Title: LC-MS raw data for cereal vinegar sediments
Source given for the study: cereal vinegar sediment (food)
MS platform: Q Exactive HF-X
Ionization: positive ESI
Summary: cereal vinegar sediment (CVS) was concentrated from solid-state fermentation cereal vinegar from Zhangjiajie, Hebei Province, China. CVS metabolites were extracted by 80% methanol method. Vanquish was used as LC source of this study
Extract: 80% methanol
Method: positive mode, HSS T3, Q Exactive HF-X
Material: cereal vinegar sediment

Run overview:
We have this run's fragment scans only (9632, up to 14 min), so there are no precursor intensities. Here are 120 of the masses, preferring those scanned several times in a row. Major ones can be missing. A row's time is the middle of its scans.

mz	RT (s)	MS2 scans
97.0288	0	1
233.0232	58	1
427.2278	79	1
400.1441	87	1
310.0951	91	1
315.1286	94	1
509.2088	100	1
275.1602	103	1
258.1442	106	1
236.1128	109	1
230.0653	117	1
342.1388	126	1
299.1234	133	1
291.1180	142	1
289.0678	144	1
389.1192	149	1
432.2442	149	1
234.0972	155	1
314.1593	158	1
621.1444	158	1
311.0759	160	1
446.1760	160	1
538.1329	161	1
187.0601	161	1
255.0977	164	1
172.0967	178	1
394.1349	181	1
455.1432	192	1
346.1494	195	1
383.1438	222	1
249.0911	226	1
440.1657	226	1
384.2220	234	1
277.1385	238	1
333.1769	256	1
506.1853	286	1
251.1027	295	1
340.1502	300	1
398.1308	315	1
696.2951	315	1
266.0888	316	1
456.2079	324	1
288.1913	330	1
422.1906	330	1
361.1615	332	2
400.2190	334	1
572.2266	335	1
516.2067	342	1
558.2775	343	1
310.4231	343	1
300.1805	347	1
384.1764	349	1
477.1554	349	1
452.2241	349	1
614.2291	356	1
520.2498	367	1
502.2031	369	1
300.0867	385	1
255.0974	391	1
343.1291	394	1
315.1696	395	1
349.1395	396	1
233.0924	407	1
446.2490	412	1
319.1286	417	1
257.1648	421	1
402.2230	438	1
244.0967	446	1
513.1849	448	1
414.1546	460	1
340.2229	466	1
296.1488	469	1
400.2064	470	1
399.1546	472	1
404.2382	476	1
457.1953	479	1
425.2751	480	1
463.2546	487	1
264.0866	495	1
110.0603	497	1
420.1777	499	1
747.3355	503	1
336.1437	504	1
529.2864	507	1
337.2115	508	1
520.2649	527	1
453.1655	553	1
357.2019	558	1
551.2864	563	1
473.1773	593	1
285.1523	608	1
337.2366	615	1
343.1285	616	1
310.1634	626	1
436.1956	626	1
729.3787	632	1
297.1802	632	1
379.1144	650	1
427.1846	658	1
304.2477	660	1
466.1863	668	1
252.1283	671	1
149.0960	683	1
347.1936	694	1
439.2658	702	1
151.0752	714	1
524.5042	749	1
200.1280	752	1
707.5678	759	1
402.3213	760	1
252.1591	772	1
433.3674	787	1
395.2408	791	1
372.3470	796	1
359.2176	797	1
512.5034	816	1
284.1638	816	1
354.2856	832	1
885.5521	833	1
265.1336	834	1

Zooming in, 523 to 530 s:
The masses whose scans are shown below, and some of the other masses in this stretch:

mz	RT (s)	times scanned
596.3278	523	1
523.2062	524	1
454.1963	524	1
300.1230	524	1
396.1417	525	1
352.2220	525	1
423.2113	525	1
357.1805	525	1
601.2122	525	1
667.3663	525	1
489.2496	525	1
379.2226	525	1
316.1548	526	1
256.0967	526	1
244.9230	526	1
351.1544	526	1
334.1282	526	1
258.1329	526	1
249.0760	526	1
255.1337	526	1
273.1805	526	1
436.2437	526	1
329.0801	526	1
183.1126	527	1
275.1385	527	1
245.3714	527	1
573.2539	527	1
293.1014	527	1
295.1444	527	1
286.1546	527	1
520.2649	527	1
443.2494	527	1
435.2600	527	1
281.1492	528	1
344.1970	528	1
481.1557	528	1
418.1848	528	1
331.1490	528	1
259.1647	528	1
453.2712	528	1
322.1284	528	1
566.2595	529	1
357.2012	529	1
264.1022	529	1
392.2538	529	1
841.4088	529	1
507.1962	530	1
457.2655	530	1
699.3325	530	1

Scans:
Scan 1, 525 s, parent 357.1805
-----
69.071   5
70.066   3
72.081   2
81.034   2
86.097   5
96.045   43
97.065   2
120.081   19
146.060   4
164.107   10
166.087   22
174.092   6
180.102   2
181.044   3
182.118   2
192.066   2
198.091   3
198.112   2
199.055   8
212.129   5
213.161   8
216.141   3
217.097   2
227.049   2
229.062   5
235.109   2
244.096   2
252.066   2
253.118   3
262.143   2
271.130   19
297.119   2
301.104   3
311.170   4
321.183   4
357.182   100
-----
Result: Composition C20H25N2O4+; not identified further. Class: Carboxylic acids and derivatives.
Peak formulas, by exact mass:
69.071 C5H9+
70.066 C4H8N+
81.034 C5H5O+
86.097 C5H12N+
96.045 C5H6NO+
97.065 C6H9O+
120.081 C8H10N+
146.060 C9H8NO+
164.107 C10H14NO+
166.087 C9H12NO2+
174.092 C11H12NO+
182.118 C10H16NO2+
192.066 C10H10NO3+
198.091 C13H12NO+
212.129 C11H18NO3+
229.062 C12H9N2O3+
235.109 C12H15N2O3+
357.182 C20H25N2O4+ precursor

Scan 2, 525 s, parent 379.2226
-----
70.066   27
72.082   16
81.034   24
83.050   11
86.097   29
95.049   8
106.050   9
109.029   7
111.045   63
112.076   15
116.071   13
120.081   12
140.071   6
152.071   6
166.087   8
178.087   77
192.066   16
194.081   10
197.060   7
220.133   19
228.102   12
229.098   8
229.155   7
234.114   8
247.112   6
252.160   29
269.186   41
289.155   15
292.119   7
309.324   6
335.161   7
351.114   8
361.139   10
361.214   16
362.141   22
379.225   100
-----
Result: Composition C20H31N2O5+; not identified further.
Peak formulas, by exact mass:
70.066 C4H8N+
72.082 C4H10N+
81.034 C5H5O+
83.050 C5H7O+
86.097 C5H12N+
95.049 C6H7O+
106.050 C3H8NO3+
109.029 C6H5O2+
111.045 C6H7O2+
112.076 C6H10NO+
116.071 C5H10NO2+
120.081 C8H10N+
140.071 C7H10NO2+
152.071 C8H10NO2+
166.087 C9H12NO2+
178.087 C10H12NO2+
192.066 C10H10NO3+
194.081 C10H12NO3+
197.060 C13H9O2+
229.155 C11H21N2O3+
234.114 C13H16NO3+
247.112 C18H15O+
252.160 C14H22NO3+
292.119 C15H18NO5+ (loss of C5H13N)
335.161 C17H23N2O5+ (loss of C3H8)
361.214 C20H29N2O4+ (loss of H2O)
379.225 C20H31N2O5+ precursor

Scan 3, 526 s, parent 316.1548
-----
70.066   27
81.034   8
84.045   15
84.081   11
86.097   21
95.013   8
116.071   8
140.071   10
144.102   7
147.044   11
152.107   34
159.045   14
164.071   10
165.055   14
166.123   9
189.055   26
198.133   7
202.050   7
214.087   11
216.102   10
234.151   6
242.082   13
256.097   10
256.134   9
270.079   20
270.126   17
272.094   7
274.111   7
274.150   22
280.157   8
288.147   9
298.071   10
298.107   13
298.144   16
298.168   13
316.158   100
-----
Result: Tentative composition C18H22NO4+.
Peak formulas, by exact mass:
70.066 C4H8N+
81.034 C5H5O+
84.045 C4H6NO+
84.081 C5H10N+
86.097 C5H12N+
95.013 C5H3O2+
116.071 C5H10NO2+
140.071 C7H10NO2+
144.102 C7H14NO2+
147.044 C9H7O2+
152.107 C9H14NO+
159.045 C10H7O2+
164.071 C9H10NO2+
165.055 C9H9O3+
166.123 C10H16NO+
189.055 C11H9O3+
202.050 C11H8NO3+
214.087 C13H12NO2+
216.102 C13H14NO2+
234.151 C14H20NO2+ (loss of C4H2O2)
242.082 C14H12NO3+ (loss of C4H10O)
256.134 C16H18NO2+ (loss of C2H4O2)
270.126 C17H18O3+•
316.158 C18H22NO4+ precursor

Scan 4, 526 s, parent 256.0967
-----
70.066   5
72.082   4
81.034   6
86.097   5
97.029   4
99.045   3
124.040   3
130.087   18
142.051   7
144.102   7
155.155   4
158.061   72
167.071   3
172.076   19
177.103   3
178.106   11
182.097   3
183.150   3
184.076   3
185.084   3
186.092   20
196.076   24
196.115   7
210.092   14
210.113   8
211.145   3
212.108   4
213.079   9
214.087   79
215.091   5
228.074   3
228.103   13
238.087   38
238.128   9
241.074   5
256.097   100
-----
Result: Composition C15H14NO3+; not identified further.
Peak formulas, by exact mass:
70.066 C4H8N+
81.034 C5H5O+
97.029 C5H5O2+
99.045 C5H7O2+
142.051 C6H8NO3+
158.061 C10H8NO+ (loss of C5H6O2)
172.076 C11H10NO+ (loss of C4H4O2)
184.076 C12H10NO+ (loss of C3H4O2)
186.092 C12H12NO+ (loss of C3H2O2)
196.076 C13H10NO+ (loss of C2H4O2)
210.092 C14H12NO+ (loss of CH2O2)
212.108 C14H14NO+ (loss of CO2)
213.079 C13H11NO2+•
214.087 C13H12NO2+ (loss of C2H2O)
228.103 C14H14NO2+ (loss of CO)
238.087 C15H12NO2+ (loss of H2O)
256.097 C15H14NO3+ precursor

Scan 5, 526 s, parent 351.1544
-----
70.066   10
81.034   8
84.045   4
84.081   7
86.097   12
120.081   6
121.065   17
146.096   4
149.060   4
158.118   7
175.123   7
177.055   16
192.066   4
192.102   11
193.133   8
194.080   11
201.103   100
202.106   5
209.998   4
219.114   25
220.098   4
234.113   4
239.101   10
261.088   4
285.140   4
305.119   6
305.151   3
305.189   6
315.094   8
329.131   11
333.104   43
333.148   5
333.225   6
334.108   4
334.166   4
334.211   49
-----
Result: Composition C17H23N2O6+; not identified further. Another ion of the same compound would help confirm this.
Peak formulas, by exact mass:
70.066 C4H8N+
81.034 C5H5O+
84.045 C4H6NO+
84.081 C5H10N+
86.097 C5H12N+
120.081 C8H10N+
121.065 C8H9O+
158.118 C8H16NO2+
175.123 C11H15N2+
177.055 C10H9O3+
192.102 C11H14NO2+
201.103 C12H13N2O+
219.114 C12H15N2O2+
220.098 C12H14NO3+

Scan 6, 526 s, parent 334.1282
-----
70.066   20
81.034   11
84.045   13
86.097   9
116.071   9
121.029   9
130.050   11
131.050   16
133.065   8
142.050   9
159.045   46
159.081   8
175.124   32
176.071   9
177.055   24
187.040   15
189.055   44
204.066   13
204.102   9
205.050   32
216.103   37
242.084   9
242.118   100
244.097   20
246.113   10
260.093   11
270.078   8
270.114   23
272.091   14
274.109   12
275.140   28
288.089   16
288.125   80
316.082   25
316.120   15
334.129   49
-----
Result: C17H20NO6+; most likely C17H19NO6 as [M+H]+. No structure assigned. Class: Carboxylic acids and derivatives.
Peak formulas, by exact mass:
70.066 C4H8N+
81.034 C5H5O+
84.045 C4H6NO+
86.097 C5H12N+
116.071 C5H10NO2+
121.029 C7H5O2+
130.050 C5H8NO3+
131.050 C9H7O+
133.065 C9H9O+
142.050 C6H8NO3+
159.045 C10H7O2+
159.081 C11H11O+
176.071 C10H10NO2+
177.055 C10H9O3+
187.040 C11H7O3+
189.055 C11H9O3+
204.066 C11H10NO3+
204.102 C12H14NO2+
205.050 C11H9O4+
216.103 C13H14NO2+
242.118 C15H16NO2+ (loss of C2H4O4)
244.097 C14H14NO3+ (loss of C3H6O3)
246.113 C14H16NO3+ (loss of C3H4O3)
260.093 C14H14NO4+ (loss of C3H6O2)
270.114 C16H16NO3+ (loss of CH2O2 + H2O)
274.109 C15H16NO4+ (loss of C2H4O2)
288.089 C15H14NO5+ (loss of C2H6O)
288.125 C16H18NO4+ (loss of CH2O2)
316.120 C17H18NO5+ (loss of H2O)
334.129 C17H20NO6+ precursor

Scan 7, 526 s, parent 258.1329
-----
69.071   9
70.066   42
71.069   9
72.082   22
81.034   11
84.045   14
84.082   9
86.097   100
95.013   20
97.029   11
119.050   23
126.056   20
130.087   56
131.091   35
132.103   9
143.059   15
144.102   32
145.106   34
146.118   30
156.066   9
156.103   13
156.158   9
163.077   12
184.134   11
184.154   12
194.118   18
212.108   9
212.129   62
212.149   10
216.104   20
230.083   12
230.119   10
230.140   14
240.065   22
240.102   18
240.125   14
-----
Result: C12H20NO5+; most likely C12H19NO5 as [M+H]+. No structure assigned. Class: Carboxylic acids and derivatives.
Peak formulas, by exact mass:
69.071 C5H9+
70.066 C4H8N+
72.082 C4H10N+
81.034 C5H5O+
84.045 C4H6NO+
84.082 C5H10N+
86.097 C5H12N+
95.013 C5H3O2+
97.029 C5H5O2+
119.050 C8H7O+
126.056 C6H8NO2+
130.087 C6H12NO2+
132.103 C6H14NO2+
144.102 C7H14NO2+
146.118 C7H16NO2+
156.066 C7H10NO3+
156.103 C8H14NO2+
163.077 C10H11O2+
184.134 C10H18NO2+ (loss of C2H2O3)
194.118 C11H16NO2+ (loss of CH2O2 + H2O)
212.129 C11H18NO3+ (loss of CH2O2)
230.140 C11H20NO4+ (loss of CO)
240.125 C12H18NO4+ (loss of H2O)

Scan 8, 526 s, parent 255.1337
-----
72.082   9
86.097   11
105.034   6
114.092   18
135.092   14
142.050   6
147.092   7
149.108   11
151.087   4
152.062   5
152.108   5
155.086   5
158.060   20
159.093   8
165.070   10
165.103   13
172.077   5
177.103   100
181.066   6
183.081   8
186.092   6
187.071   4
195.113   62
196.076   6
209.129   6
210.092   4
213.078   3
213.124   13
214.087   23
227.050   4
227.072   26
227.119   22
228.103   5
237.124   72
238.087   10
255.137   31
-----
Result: C12H19N2O4+; most likely C12H18N2O4 as [M+H]+. No structure assigned.
Peak formulas, by exact mass:
72.082 C4H10N+
86.097 C5H12N+
105.034 C7H5O+
114.092 C6H12NO+
135.092 C8H11N2+
142.050 C6H8NO3+
147.092 C9H11N2+
149.108 C9H13N2+
152.108 C9H14NO+
158.060 C10H8NO+
159.093 C10H11N2+
165.103 C9H13N2O+ (loss of C3H6O3)
172.077 C11H10NO+
177.103 C10H13N2O+ (loss of C2H6O3)
187.071 C7H11N2O4+ (loss of C5H8)
195.113 C10H15N2O2+ (loss of C2H4O2)
209.129 C11H17N2O2+ (loss of CH2O2)
213.124 C10H17N2O3+ (loss of C2H2O)
237.124 C12H17N2O3+ (loss of H2O)
255.137 C12H19N2O4+ precursor

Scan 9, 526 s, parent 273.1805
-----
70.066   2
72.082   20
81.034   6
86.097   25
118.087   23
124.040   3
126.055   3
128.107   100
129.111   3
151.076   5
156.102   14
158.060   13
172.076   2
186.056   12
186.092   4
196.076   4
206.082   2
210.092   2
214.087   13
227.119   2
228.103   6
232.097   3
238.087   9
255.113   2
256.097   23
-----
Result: C13H25N2O4+; most likely C13H24N2O4 as [M+H]+. No structure assigned. Class: Carboxylic acids and derivatives.
Peak formulas, by exact mass:
72.082 C4H10N+
81.034 C5H5O+
86.097 C5H12N+
118.087 C5H12NO2+
128.107 C7H14NO+
156.102 C8H14NO2+

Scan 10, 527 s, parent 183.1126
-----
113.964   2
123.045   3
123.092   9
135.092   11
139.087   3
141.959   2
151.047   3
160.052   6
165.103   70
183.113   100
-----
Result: Composition C9H15N2O2+; not identified further.
Peak formulas, by exact mass:
123.092 C7H11N2+ (loss of C2H4O2)
135.092 C8H11N2+ (loss of CH4O2)
139.087 C7H11N2O+ (loss of C2H4O)
165.103 C9H13N2O+ (loss of H2O)
183.113 C9H15N2O2+ precursor

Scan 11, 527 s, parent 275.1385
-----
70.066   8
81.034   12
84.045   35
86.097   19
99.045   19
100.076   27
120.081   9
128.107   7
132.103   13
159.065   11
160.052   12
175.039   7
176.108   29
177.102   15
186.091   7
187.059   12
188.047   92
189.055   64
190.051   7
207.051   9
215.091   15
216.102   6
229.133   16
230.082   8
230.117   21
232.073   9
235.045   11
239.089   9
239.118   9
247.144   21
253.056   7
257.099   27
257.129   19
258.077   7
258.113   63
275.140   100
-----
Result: Composition C15H19N2O3+; not identified further.
Peak formulas, by exact mass:
70.066 C4H8N+
81.034 C5H5O+
84.045 C4H6NO+
86.097 C5H12N+
99.045 C5H7O2+
100.076 C5H10NO+
120.081 C8H10N+
128.107 C7H14NO+
132.103 C6H14NO2+
160.052 C10H8O2+•
175.039 C10H7O3+
176.108 C11H14NO+ (loss of C4H5NO2)
177.102 C10H13N2O+ (loss of C5H6O2)
186.091 C12H12NO+ (loss of C3H7NO2)
188.047 C11H8O3+•
189.055 C11H9O3+ (loss of C4H10N2)
216.102 C13H14NO2+ (loss of C2H5NO)
230.082 C13H12NO3+ (loss of C2H7N)
257.129 C15H17N2O2+ (loss of H2O)
258.113 C15H16NO3+ (loss of NH3)
275.140 C15H19N2O3+ precursor

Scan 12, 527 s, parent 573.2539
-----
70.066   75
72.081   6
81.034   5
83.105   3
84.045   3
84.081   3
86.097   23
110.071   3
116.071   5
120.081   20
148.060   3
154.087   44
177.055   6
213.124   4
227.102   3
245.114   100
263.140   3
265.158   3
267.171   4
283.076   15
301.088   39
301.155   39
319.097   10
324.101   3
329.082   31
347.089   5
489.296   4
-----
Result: Low-mass fragments fit 154.087 C8H12NO2+, 120.081 C8H10N+, 116.071 C5H10NO2+, 86.097 C5H12N+, 72.081 C4H10N+, 70.066 C4H8N+.

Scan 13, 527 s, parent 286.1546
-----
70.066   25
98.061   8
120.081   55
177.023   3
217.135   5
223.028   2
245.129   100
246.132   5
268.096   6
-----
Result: Tentative composition C16H20N3O2+.
Peak formulas, by exact mass:
70.066 C4H8N+
98.061 C5H8NO+
120.081 C8H10N+
217.135 C13H17N2O+ (loss of C3H3NO)
245.129 C14H17N2O2+ (loss of C2H3N)

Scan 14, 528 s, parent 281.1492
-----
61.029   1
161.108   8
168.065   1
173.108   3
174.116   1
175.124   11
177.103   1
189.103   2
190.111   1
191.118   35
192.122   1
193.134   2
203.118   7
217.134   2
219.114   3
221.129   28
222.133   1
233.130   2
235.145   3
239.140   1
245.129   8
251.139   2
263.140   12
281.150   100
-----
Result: Composition C14H21N2O4+; not identified further.
Peak formulas, by exact mass:
161.108 C10H13N2+
173.108 C11H13N2+
175.124 C11H15N2+
189.103 C11H13N2O+ (loss of C3H8O3)
191.118 C11H15N2O+ (loss of C3H6O3)
193.134 C11H17N2O+ (loss of C3H4O3)
203.118 C12H15N2O+ (loss of C2H6O3)
217.134 C13H17N2O+ (loss of CH2O2 + H2O)
219.114 C12H15N2O2+ (loss of C2H6O2)
221.129 C12H17N2O2+ (loss of C2H4O2)
233.130 C13H17N2O2+ (loss of CH4O2)
235.145 C13H19N2O2+ (loss of CH2O2)
245.129 C14H17N2O2+ (loss of 2 H2O)
251.139 C13H19N2O3+ (loss of CH2O)
263.140 C14H19N2O3+ (loss of H2O)
281.150 C14H21N2O4+ precursor

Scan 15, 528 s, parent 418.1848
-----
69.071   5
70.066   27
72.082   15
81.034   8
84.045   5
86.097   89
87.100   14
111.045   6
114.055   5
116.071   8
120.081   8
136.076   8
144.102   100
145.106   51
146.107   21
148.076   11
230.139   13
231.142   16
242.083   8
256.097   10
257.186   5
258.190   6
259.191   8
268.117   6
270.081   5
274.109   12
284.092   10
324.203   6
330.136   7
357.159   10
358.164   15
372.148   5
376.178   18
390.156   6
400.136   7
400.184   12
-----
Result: Low-mass fragments fit 148.076 C9H10NO+, 144.102 C7H14NO2+, 136.076 C8H10NO+, 120.081 C8H10N+, 116.071 C5H10NO2+, 86.097 C5H12N+, 84.045 C4H6NO+, 81.034 C5H5O+, 72.082 C4H10N+, 70.066 C4H8N+, 69.071 C5H9+.

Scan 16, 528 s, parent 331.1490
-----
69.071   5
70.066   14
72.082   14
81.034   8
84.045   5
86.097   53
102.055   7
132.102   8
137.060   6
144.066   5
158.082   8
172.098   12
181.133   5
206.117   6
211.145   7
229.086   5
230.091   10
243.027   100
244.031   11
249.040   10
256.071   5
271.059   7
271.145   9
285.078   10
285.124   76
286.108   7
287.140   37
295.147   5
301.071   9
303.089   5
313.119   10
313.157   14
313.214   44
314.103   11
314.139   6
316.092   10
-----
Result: Low-mass fragments fit 172.098 C8H14NO3+, 158.082 C7H12NO3+, 144.066 C6H10NO3+, 132.102 C6H14NO2+, 102.055 C4H8NO2+, 86.097 C5H12N+, 81.034 C5H5O+, 72.082 C4H10N+, 70.066 C4H8N+, 69.071 C5H9+.

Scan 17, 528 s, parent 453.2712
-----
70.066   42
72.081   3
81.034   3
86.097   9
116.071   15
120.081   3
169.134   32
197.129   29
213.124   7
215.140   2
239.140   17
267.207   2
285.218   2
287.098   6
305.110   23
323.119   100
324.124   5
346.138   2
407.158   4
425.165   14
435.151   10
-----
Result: Tentative composition C22H37N4O6+.

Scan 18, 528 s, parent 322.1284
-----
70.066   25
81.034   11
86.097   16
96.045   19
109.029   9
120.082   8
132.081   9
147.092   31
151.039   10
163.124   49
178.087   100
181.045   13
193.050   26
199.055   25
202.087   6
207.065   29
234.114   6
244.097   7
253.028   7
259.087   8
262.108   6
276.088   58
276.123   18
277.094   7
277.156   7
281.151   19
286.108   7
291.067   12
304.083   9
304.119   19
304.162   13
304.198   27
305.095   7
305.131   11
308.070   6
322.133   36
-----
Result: Composition C16H20NO6+; not identified further.
Peak formulas, by exact mass:
70.066 C4H8N+
81.034 C5H5O+
86.097 C5H12N+
96.045 C5H6NO+
109.029 C6H5O2+
120.082 C8H10N+
132.081 C9H10N+
151.039 C8H7O3+
178.087 C10H12NO2+
193.050 C10H9O4+
202.087 C12H12NO2+
207.065 C11H11O4+
234.114 C13H16NO3+ (loss of C3H4O3)
276.088 C14H14NO5+ (loss of C2H6O)
286.108 C16H16NO4+ (loss of 2 H2O)
304.119 C16H18NO5+ (loss of H2O)
322.133 C16H20NO6+ precursor

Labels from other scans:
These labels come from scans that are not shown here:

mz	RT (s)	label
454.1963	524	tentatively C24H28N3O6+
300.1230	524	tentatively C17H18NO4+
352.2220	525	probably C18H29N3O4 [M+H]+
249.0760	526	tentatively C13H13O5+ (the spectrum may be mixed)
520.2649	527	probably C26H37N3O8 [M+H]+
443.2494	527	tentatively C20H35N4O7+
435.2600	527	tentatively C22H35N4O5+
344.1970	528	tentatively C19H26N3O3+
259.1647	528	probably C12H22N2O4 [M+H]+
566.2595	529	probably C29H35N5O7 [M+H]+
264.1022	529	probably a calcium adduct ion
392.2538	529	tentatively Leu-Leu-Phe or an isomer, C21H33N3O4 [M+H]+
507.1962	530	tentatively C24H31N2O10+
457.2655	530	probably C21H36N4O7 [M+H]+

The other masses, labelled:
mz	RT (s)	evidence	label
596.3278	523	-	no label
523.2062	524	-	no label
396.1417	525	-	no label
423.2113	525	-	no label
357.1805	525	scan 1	C20H25N2O4+
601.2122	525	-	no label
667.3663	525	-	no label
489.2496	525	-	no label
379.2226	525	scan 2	C20H31N2O5+
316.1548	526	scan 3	tentatively C18H22NO4+
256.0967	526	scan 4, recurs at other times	C15H14NO3+ (perhaps background, or a peak's tail)
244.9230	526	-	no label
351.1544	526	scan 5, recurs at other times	probably C17H23N2O6+ (perhaps background, or a peak's tail)
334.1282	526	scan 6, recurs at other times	probably C17H19NO6 [M+H]+ (perhaps background, or a peak's tail)
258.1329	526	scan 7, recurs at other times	probably C12H19NO5 [M+H]+ (perhaps background, or a peak's tail)
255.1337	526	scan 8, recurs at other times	probably C12H18N2O4 [M+H]+ (perhaps background, or a peak's tail)
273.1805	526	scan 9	probably C13H24N2O4 [M+H]+
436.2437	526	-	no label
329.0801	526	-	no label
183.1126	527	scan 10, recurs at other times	C9H15N2O2+ (perhaps background, or a peak's tail)
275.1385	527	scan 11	C15H19N2O3+
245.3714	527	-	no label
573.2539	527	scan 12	no label
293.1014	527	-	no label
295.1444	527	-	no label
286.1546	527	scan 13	tentatively C16H20N3O2+
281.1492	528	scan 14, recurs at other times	C14H21N2O4+ (perhaps background, or a peak's tail)
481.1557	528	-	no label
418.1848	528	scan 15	no label
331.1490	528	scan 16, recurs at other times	no label (perhaps background, or a peak's tail)
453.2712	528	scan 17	tentatively C22H37N4O6+
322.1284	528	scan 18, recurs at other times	C16H20NO6+ (perhaps background, or a peak's tail)
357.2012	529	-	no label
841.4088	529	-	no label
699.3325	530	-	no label